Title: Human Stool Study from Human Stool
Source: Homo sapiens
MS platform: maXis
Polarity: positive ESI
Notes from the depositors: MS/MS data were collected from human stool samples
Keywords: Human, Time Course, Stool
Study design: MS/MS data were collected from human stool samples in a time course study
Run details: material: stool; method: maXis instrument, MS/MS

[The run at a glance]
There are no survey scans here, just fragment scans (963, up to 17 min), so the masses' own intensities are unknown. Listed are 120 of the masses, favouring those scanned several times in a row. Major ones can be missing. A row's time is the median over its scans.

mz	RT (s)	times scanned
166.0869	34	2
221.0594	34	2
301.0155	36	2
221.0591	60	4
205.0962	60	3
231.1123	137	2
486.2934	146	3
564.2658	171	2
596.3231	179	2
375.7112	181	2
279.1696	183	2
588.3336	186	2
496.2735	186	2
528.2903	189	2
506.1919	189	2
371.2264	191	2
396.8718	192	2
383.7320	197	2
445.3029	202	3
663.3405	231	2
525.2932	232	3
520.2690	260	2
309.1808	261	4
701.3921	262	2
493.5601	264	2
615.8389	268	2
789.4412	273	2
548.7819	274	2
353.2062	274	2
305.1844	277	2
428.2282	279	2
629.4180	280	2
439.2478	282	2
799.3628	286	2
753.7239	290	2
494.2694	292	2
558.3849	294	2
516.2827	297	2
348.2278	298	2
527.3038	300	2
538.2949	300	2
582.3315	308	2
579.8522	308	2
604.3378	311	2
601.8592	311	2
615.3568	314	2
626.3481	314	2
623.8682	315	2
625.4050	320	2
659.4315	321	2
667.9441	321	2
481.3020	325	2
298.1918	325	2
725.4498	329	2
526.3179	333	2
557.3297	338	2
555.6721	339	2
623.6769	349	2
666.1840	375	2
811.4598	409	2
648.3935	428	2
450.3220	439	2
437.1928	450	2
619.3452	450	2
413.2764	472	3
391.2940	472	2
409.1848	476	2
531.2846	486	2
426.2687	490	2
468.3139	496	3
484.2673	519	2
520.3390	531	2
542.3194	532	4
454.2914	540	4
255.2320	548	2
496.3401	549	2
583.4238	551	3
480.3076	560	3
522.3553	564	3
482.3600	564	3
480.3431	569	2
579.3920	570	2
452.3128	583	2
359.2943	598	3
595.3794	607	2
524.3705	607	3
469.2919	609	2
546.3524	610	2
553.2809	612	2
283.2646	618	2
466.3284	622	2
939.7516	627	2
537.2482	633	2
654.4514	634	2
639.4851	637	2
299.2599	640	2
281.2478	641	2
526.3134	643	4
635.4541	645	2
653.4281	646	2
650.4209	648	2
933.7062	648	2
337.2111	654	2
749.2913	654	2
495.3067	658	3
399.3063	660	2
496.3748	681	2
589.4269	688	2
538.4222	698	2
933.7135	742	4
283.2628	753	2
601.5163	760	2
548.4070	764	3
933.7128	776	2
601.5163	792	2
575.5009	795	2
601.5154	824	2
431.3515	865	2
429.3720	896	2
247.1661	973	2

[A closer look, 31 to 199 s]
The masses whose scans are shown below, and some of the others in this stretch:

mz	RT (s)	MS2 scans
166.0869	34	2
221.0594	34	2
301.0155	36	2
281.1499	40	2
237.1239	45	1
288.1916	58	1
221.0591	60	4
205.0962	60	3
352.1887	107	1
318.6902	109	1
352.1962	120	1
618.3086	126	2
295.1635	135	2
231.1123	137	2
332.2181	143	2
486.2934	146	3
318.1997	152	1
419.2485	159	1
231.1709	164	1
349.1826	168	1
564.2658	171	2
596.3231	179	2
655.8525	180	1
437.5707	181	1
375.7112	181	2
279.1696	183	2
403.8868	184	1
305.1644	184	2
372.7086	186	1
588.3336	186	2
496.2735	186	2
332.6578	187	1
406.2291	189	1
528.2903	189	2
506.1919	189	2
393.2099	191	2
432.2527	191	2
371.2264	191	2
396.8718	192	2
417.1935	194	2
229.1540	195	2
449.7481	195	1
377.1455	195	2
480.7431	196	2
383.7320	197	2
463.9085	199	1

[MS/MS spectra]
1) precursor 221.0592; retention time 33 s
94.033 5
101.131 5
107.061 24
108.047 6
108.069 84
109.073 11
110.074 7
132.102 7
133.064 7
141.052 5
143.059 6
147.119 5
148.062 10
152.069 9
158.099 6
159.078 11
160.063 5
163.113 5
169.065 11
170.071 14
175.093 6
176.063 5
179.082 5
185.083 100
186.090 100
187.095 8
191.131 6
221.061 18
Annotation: Ion C10H10ClN4+, likely [M+H]+ of C10H9ClN4; structure open. Confidence 0.76.
Assigned peaks: 221.061 C10H10ClN4+ precursor | 185.083 C10H9N4+ (HCl lost) | 170.071 C10H8N3+ (H2ClN lost) | 107.061 C6H7N2+ (C4H3ClN2 lost)
Ranked candidates for C10H9ClN4 [M+H]+: 22% 4-N-(6-chloropyridazin-3-yl)benzene-1,4-diamine, Nc1ccc(Nc2ccc(Cl)nn2)cc1 | 78% none of these

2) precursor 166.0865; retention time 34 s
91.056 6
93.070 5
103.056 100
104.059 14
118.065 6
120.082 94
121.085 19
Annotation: Best structure, with high confidence: Phenylalanine, NC(Cc1ccccc1)C(=O)O (C9H11NO2, [M+H]+). Confidence 0.91. Class: Carboxylic acids and derivatives.
Assigned peaks: 120.082 C8H10N+ phenylalanine immonium | 118.065 C8H8N+ (CH4O2 lost) | 103.056 C8H7+ (CH5NO2 lost) | 93.070 C7H9+ (C2H3NO2 lost) | 91.056 C7H7+ benzyl/tropylium
Ranked candidates for C9H11NO2 [M+H]+: 91% Phenylalanine, NC(Cc1ccccc1)C(=O)O | 9% none of these

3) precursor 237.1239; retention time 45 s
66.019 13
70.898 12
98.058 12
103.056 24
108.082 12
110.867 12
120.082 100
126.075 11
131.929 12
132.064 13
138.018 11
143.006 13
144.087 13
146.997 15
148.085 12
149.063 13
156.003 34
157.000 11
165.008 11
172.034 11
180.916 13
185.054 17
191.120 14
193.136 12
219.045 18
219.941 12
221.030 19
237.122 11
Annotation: Best ion formula, uncertain: C12H17N2O3+. Much of the strong signal is not assigned to this ion.

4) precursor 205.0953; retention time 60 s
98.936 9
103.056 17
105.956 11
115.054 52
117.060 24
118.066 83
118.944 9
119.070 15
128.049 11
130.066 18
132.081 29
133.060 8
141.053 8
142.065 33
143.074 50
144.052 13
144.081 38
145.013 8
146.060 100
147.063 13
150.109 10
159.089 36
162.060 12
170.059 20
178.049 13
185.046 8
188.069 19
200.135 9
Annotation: Formula C11H12N2O2, ion [M+H]+. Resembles Tryptophan (NC(Cc1c[nH]c2ccccc12)C(=O)O) but not peak for peak; possibly an isomer.
Assigned peaks: 170.059 C11H8NO+ (H2O + NH3 lost) | 146.060 C9H8NO+ (C2H5NO lost) | 144.081 C10H10N+ (CH3NO2 lost) | 142.065 C10H8N+ (CH5NO2 lost) | 132.081 C9H10N+ (C2H3NO2 lost) | 130.066 C9H8N+ (C2H5NO2 lost) | 118.066 C8H8N+ (C3H5NO2 lost) | 115.054 C9H7+ (C2H6N2O2 lost)

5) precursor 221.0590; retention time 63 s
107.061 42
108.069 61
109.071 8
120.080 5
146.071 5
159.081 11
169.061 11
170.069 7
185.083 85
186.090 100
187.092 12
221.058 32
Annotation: Ion C10H10ClN4+, likely [M+H]+ of C10H9ClN4; structure open. Confidence 0.94.
Assigned peaks: 221.058 C10H10ClN4+ precursor | 185.083 C10H9N4+ (HCl lost) | 146.071 C8H8N3+ (C2H2ClN lost) | 120.080 C8H10N+ (C2ClN3 lost) | 107.061 C6H7N2+ (C4H3ClN2 lost)
Ranked candidates for C10H9ClN4 [M+H]+: 29% 4-N-(6-chloropyridazin-3-yl)benzene-1,4-diamine, Nc1ccc(Nc2ccc(Cl)nn2)cc1 | 4% 4-N-(5-chloropyrimidin-2-yl)benzene-1,4-diamine, Nc1ccc(Nc2ncc(Cl)cn2)cc1 | 3% Nc1ccc(Nc2nccc(Cl)n2)cc1 (in silico) | 64% none of these

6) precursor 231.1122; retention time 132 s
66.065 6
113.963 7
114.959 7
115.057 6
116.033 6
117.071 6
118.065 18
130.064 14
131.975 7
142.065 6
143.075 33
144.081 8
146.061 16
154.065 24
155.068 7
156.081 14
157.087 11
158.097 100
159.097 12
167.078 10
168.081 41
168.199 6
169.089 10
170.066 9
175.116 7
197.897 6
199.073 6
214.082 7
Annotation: C13H14N2O2, [M+H]+: Tetrahydroharman-3-carboxylic acid or an isomer (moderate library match). CC1NC(C(=O)O)Cc2c1[nH]c1ccccc21.
Assigned peaks: 168.081 C12H10N+ (CH5NO2 lost) | 158.097 C11H12N+ (C2H3NO2 lost) | 156.081 C11H10N+ (C2H5NO2 lost) | 154.065 C11H8N+ (C2H7NO2 lost) | 146.061 C9H8NO+ (C4H7NO lost) | 144.081 C10H10N+ (C3H5NO2 lost) | 142.065 C10H8N+ (C3H7NO2 lost) | 118.065 C8H8N+ (C5H7NO2 lost) | 117.071 C9H9+ (C4H6N2O2 lost)

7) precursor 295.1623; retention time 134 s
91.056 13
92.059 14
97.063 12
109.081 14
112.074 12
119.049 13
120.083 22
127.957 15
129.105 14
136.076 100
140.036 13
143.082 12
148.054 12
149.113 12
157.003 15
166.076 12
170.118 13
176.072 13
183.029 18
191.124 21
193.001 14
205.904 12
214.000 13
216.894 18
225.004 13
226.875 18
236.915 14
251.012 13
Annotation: Composition C15H23N2O4+; not identified further. A better scan would help confirm this. Much of the strong signal is not assigned to this ion.

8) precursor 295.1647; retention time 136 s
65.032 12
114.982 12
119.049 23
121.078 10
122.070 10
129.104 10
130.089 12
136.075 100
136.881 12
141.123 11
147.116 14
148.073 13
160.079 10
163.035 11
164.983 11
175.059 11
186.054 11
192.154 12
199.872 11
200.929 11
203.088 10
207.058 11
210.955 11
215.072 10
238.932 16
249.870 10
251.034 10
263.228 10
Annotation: Ion C15H23N2O4+, likely [M+H]+ of C15H22N2O4; structure open. A better scan would help confirm this. Confidence 0.81.
Assigned peaks: 147.116 C11H15+ (C4H8N2O4 lost) | 136.075 C8H10NO+ (C7H13NO3 lost) | 130.089 C6H12NO2+ (C9H11NO2 lost) | 129.104 C6H13N2O+ (C9H10O3 lost) | 121.078 C7H9N2+ (C8H14O4 lost) | 119.049 C8H7O+ (C7H16N2O3 lost)

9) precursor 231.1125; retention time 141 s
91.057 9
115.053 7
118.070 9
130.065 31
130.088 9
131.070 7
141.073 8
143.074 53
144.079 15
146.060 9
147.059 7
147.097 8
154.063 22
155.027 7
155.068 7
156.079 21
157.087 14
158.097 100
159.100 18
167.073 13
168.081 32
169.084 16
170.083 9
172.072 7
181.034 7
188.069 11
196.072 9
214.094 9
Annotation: [M+H]+ of C13H14N2O2, probably Tetrahydroharman-3-carboxylic acid, CC1NC(C(=O)O)Cc2c1[nH]c1ccccc21. Confidence 0.70.
Assigned peaks: 188.069 C11H10NO2+ (C2H5N lost) | 168.081 C12H10N+ (CH5NO2 lost) | 158.097 C11H12N+ (C2H3NO2 lost) | 146.060 C9H8NO+ (C4H7NO lost) | 130.065 C9H8N+ indolylmethyl (quinolinium)
Ranked candidates for C13H14N2O2 [M+H]+: 70% Tetrahydroharman-3-carboxylic acid, CC1NC(C(=O)O)Cc2c1[nH]c1ccccc21 | 4% CC1c2c([nH]c3ccccc23)CNC1C(=O)O | 26% none of these

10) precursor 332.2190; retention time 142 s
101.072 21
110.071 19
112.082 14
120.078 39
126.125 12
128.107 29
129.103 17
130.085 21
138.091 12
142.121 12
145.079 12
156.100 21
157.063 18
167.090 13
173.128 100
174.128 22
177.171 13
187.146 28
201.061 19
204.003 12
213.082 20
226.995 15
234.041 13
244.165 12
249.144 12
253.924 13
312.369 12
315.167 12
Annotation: Ion C15H30N3O5+, likely [M+H]+ of C15H29N3O5; structure open. A better scan would help confirm this. Confidence 0.90.
Assigned peaks: 249.144 C10H21N2O5+ (C5H9N lost) | 244.165 C11H22N3O3+ (C4H8O2 lost) | 187.146 C9H19N2O2+ (C6H11NO3 lost) | 174.128 C12H16N+ | 173.128 C8H17N2O2+ (C7H13NO3 lost) | 157.063 C6H9N2O3+ (C9H21NO2 lost) | 138.091 C8H12NO+ (C7H18N2O4 lost) | 130.085 C6H12NO2+ | 129.103 C6H13N2O+ | 128.107 C7H14NO+ | 120.078 C3H10N3O2+ | 110.071 C5H8N3+ | 101.072 C4H9N2O+

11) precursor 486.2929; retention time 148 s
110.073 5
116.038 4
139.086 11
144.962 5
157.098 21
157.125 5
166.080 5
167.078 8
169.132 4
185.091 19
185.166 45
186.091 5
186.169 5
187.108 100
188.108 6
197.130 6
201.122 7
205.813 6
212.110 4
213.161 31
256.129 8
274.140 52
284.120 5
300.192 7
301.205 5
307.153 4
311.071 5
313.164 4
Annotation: Ion C22H40N5O7+, likely [M+H]+ of C22H39N5O7; structure open. Confidence 0.96.
Assigned peaks: 313.164 C16H25O6+ (C6H15N5O lost) | 284.120 C7H18N5O7+ | 274.140 C11H20N3O5+ | 213.161 C11H21N2O2+ | 212.110 C14H14NO+ | 197.130 C10H17N2O2+ | 187.108 C8H15N2O3+ | 186.091 C12H12NO+ | 185.166 C10H21N2O+ | 157.125 C9H17O2+ | 157.098 C7H13N2O2+

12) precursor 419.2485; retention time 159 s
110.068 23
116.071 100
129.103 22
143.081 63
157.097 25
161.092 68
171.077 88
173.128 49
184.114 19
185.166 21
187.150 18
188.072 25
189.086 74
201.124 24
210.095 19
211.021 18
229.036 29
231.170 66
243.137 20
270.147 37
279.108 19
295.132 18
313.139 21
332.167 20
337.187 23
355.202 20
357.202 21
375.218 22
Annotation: Ion C18H35N4O7+, likely [M+H]+ of C18H34N4O7; structure open. A better scan would help confirm this. Confidence 0.84.
Assigned peaks: 375.218 C17H31N2O7+ (CH4N2 lost) | 357.202 C17H29N2O6+ (CH6N2O lost) | 355.202 C16H27N4O5+ | 337.187 C16H25N4O4+ | 231.170 C11H23N2O3+ (C7H12N2O4 lost) | 201.124 C9H17N2O3+ | 189.086 C7H13N2O4+ | 188.072 C11H10NO2+ | 187.150 C14H19+ | 185.166 C10H21N2O+ | 184.114 C13H14N+ | 173.128 C8H17N2O2+ | 171.077 C7H11N2O3+ | 161.092 C6H13N2O3+ | 157.097 C7H13N2O2+ | 143.081 C6H11N2O2+ | 129.103 C6H13N2O+ | 116.071 C5H10NO2+
Ranked candidates for C18H34N4O7 [M+H]+: 18% CC(C)CC(NC(=O)C(NC(=O)C(NC(=O)C(N)CO)C(C)O)C(C)C)C(=O)O | 3% CCC(C)C(NC(=O)C(NC(=O)C(NC(=O)C(N)CO)C(C)O)C(C)C)C(=O)O (in silico) | 79% none of these

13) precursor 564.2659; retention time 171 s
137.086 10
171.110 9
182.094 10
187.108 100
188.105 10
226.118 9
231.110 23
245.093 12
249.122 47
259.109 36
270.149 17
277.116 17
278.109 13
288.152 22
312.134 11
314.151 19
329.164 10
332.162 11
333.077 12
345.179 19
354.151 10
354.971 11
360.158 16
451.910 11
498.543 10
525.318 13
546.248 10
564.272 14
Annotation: Ion C26H38N5O9+, likely [M+H]+ of C26H37N5O9; structure open. Confidence 0.90. Class: Polypeptides. A better scan would help confirm this.
Assigned peaks: 564.272 C26H38N5O9+ precursor | 332.162 C17H22N3O4+ | 278.109 C8H16N5O6+ | 277.116 C9H17N4O6+ | 259.109 C14H15N2O3+ | 245.093 C13H13N2O3+ | 231.110 C8H15N4O4+ | 187.108 C8H15N2O3+
Ranked candidates for C26H37N5O9 [M+H]+: 18% CC(NC(=O)C1CCCN1C(=O)C(NC(=O)C(Cc1ccccc1)NC(=O)C(N)CCC(=O)O)C(C)O)C(=O)O (in silico) | 82% none of these

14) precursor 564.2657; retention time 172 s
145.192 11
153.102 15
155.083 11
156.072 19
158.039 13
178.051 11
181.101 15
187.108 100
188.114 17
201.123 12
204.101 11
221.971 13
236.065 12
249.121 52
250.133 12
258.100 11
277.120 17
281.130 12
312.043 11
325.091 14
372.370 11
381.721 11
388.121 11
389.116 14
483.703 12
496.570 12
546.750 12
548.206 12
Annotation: Ion C26H38N5O9+, likely [M+H]+ of C26H37N5O9; structure open. A better scan would help confirm this. Confidence 0.90.
Assigned peaks: 388.121 C23H18NO5+ | 325.091 C15H17O8+ | 249.121 C8H17N4O5+ | 188.114 C6H14N5O2+ | 187.108 C8H15N2O3+ | 181.101 C14H13+ | 178.051 C9H8NO3+ | 155.083 C7H11N2O2+ | 153.102 C8H13N2O+
Ranked candidates for C26H37N5O9 [M+H]+: 16% CC(NC(=O)C1CCCN1C(=O)C(NC(=O)C(Cc1ccccc1)NC(=O)C(N)CCC(=O)O)C(C)O)C(=O)O (in silico) | 84% none of these

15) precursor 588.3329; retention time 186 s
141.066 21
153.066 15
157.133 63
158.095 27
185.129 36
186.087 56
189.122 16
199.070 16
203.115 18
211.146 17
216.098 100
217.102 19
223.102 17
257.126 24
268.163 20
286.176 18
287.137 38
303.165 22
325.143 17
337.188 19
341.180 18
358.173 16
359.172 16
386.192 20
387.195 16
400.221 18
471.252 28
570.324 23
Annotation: Ion C25H46N7O9+, likely [M+H]+ of C25H45N7O9; structure open. A better scan would help confirm this. Confidence 0.90.
Assigned peaks: 570.324 C25H44N7O8+ (H2O lost) | 471.252 C20H35N6O7+ (C5H11NO2 lost) | 325.143 C15H21N2O6+ | 268.163 C8H22N5O5+ | 211.146 C11H19N2O2+ | 203.115 C7H15N4O3+ | 186.087 C7H12N3O3+ | 185.129 C9H17N2O2+ | 153.066 C7H9N2O2+ | 141.066 C6H9N2O2+

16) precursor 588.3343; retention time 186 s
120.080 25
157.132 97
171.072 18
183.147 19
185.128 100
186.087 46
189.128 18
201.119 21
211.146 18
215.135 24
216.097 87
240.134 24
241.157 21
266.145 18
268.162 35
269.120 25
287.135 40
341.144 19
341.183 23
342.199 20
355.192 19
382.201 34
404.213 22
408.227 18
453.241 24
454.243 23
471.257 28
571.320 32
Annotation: Ion C25H46N7O9+, likely [M+H]+ of C25H45N7O9; structure open. A better scan would help confirm this. Confidence 0.86.
Assigned peaks: 453.241 C21H33N4O7+ (C4H13N3O2 lost) | 342.199 C11H28N5O7+ | 268.162 C8H22N5O5+ | 266.145 C8H20N5O5+ | 189.128 C13H17O+ | 186.087 C7H12N3O3+ | 185.128 C9H17N2O2+ | 120.080 C8H10N+

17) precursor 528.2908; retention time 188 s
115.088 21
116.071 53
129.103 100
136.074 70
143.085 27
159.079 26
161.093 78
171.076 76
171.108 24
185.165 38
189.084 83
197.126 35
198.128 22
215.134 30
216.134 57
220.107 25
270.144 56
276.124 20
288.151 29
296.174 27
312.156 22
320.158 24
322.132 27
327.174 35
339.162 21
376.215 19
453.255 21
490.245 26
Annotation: Low-mass fragments fit 116.071 C5H10NO2+, 115.088 C5H11N2O+. No formula scored well. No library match.

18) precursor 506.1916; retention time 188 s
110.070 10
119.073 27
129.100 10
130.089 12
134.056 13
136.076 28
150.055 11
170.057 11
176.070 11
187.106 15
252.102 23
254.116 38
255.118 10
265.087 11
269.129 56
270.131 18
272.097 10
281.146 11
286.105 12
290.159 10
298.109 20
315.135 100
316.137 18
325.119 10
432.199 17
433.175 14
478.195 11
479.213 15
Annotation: Ion C27H28N3O7+, likely [M+H]+ of C27H27N3O7; structure open. Confidence 0.92.
Assigned peaks: 478.195 C26H28N3O6+ (CO lost) | 433.175 C25H25N2O5+ (C2H3NO2 lost) | 325.119 C18H17N2O4+ (C9H11NO3 lost) | 315.135 C17H19N2O4+ (C10H9NO3 lost) | 298.109 C17H16NO4+ | 286.105 C11H16N3O6+ | 269.129 C16H17N2O2+ | 265.087 C17H13O3+ | 176.070 C10H10NO2+ | 170.057 C6H8N3O3+ | 150.055 C8H8NO2+ | 136.076 C8H10NO+ | 134.056 C3H8N3O3+ | 130.089 C6H12NO2+ | 110.070 C5H8N3+
Ranked candidates for C27H27N3O7 [M+H]+: 14% NC1Cc2ccc(O)c(c2)Oc2ccc(cc2)CC(C(=O)O)NC(=O)C(Cc2ccc(O)cc2)NC1=O (in silico) | 3% NC1Cc2ccc(cc2)Oc2cc(ccc2O)CC(C(=O)O)N=C(O)C(Cc2ccc(O)cc2)N=C1O (in silico) | 83% none of these

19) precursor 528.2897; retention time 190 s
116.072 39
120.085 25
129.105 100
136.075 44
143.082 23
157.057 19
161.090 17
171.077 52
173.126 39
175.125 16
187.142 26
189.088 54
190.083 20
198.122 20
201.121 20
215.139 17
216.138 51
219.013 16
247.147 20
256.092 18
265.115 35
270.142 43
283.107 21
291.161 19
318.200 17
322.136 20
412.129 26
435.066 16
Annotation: Low-mass fragments fit 116.072 C5H10NO2+. No formula scored well. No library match.

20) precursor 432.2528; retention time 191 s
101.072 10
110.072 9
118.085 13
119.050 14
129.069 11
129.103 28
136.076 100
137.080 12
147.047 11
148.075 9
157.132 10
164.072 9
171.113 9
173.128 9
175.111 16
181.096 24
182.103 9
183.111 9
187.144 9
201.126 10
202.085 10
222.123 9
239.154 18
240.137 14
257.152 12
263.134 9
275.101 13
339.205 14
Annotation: Low-mass fragments fit 118.085 C5H12NO2+, 101.072 C4H9N2O+. No formula scored well. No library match.

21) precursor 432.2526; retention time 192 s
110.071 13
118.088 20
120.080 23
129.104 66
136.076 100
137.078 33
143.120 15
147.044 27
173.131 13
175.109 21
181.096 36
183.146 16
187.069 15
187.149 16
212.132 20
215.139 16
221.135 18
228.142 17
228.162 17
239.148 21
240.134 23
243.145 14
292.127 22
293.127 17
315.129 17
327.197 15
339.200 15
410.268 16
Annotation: Low-mass fragments fit 143.120 C7H15N2O+, 118.088 C5H12NO2+. Formula candidates: C20H38N3O5S+, score 0.09. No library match.

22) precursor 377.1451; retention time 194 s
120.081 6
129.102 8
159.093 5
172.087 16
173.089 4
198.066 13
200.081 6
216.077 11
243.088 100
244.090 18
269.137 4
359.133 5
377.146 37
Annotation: Best structure, with high confidence: Riboflavin, Cc1cc2nc3c(=O)[nH]c(=O)nc-3n(CC(O)C(O)C(O)CO)c2cc1C (C17H20N4O6, [M+H]+). Confidence 0.90.
Assigned peaks: 377.146 C17H21N4O6+ precursor | 359.133 C17H19N4O5+ (H2O lost) | 216.077 C11H10N3O2+ (C6H11NO4 lost) | 200.081 C11H10N3O+ (C6H11NO5 lost) | 198.066 C11H8N3O+ (C6H13NO5 lost) | 172.087 C10H10N3+ | 159.093 C10H11N2+ | 129.102 C6H13N2O+ | 120.081 C8H10N+
Ranked candidates for C17H20N4O6 [M+H]+: 90% Riboflavin, Cc1cc2nc3c(=O)[nH]c(=O)nc-3n(CC(O)C(O)C(O)CO)c2cc1C | 10% none of these

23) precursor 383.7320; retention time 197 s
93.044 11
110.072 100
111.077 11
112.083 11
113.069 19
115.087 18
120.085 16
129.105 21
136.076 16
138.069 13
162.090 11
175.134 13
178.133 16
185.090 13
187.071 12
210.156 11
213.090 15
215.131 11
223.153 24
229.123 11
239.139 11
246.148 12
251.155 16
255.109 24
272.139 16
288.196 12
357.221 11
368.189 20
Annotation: Low-mass fragments fit 129.105 C6H13N2O+, 115.087 C5H11N2O+. No formula scored well. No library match.

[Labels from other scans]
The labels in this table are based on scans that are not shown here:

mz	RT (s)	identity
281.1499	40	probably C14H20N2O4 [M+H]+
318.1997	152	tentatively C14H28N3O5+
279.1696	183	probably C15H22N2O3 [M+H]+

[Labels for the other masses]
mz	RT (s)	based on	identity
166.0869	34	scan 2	Phenylalanine, C9H11NO2 [M+H]+
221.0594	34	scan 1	probably C10H9ClN4 [M+H]+
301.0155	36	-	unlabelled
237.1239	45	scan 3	tentatively C12H17N2O3+ (the spectrum may be mixed)
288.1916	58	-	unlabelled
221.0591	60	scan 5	probably C10H9ClN4 [M+H]+
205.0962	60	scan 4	tentatively Tryptophan or an isomer, C11H12N2O2 [M+H]+
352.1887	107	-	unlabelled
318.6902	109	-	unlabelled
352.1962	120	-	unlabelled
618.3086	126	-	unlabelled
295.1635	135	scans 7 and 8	probably C15H22N2O4 [M+H]+
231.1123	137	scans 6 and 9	likely Tetrahydroharman-3-carboxylic acid, C13H14N2O2 [M+H]+
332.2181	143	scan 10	probably C15H29N3O5 [M+H]+
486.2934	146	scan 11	probably C22H39N5O7 [M+H]+
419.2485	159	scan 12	probably C18H34N4O7 [M+H]+
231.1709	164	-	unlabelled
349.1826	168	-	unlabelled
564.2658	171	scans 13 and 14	probably C26H37N5O9 [M+H]+
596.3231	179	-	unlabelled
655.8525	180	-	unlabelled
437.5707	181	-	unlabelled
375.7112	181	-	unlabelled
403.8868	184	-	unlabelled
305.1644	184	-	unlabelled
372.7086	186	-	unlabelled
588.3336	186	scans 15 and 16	probably C25H45N7O9 [M+H]+
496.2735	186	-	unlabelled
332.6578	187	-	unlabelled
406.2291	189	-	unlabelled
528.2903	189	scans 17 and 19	unlabelled
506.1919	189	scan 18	probably C27H27N3O7 [M+H]+
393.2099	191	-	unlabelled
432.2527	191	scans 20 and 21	unlabelled
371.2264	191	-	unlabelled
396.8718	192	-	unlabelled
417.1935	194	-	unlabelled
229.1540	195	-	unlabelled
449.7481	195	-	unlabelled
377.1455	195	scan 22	Riboflavin, C17H20N4O6 [M+H]+
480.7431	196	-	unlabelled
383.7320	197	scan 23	unlabelled
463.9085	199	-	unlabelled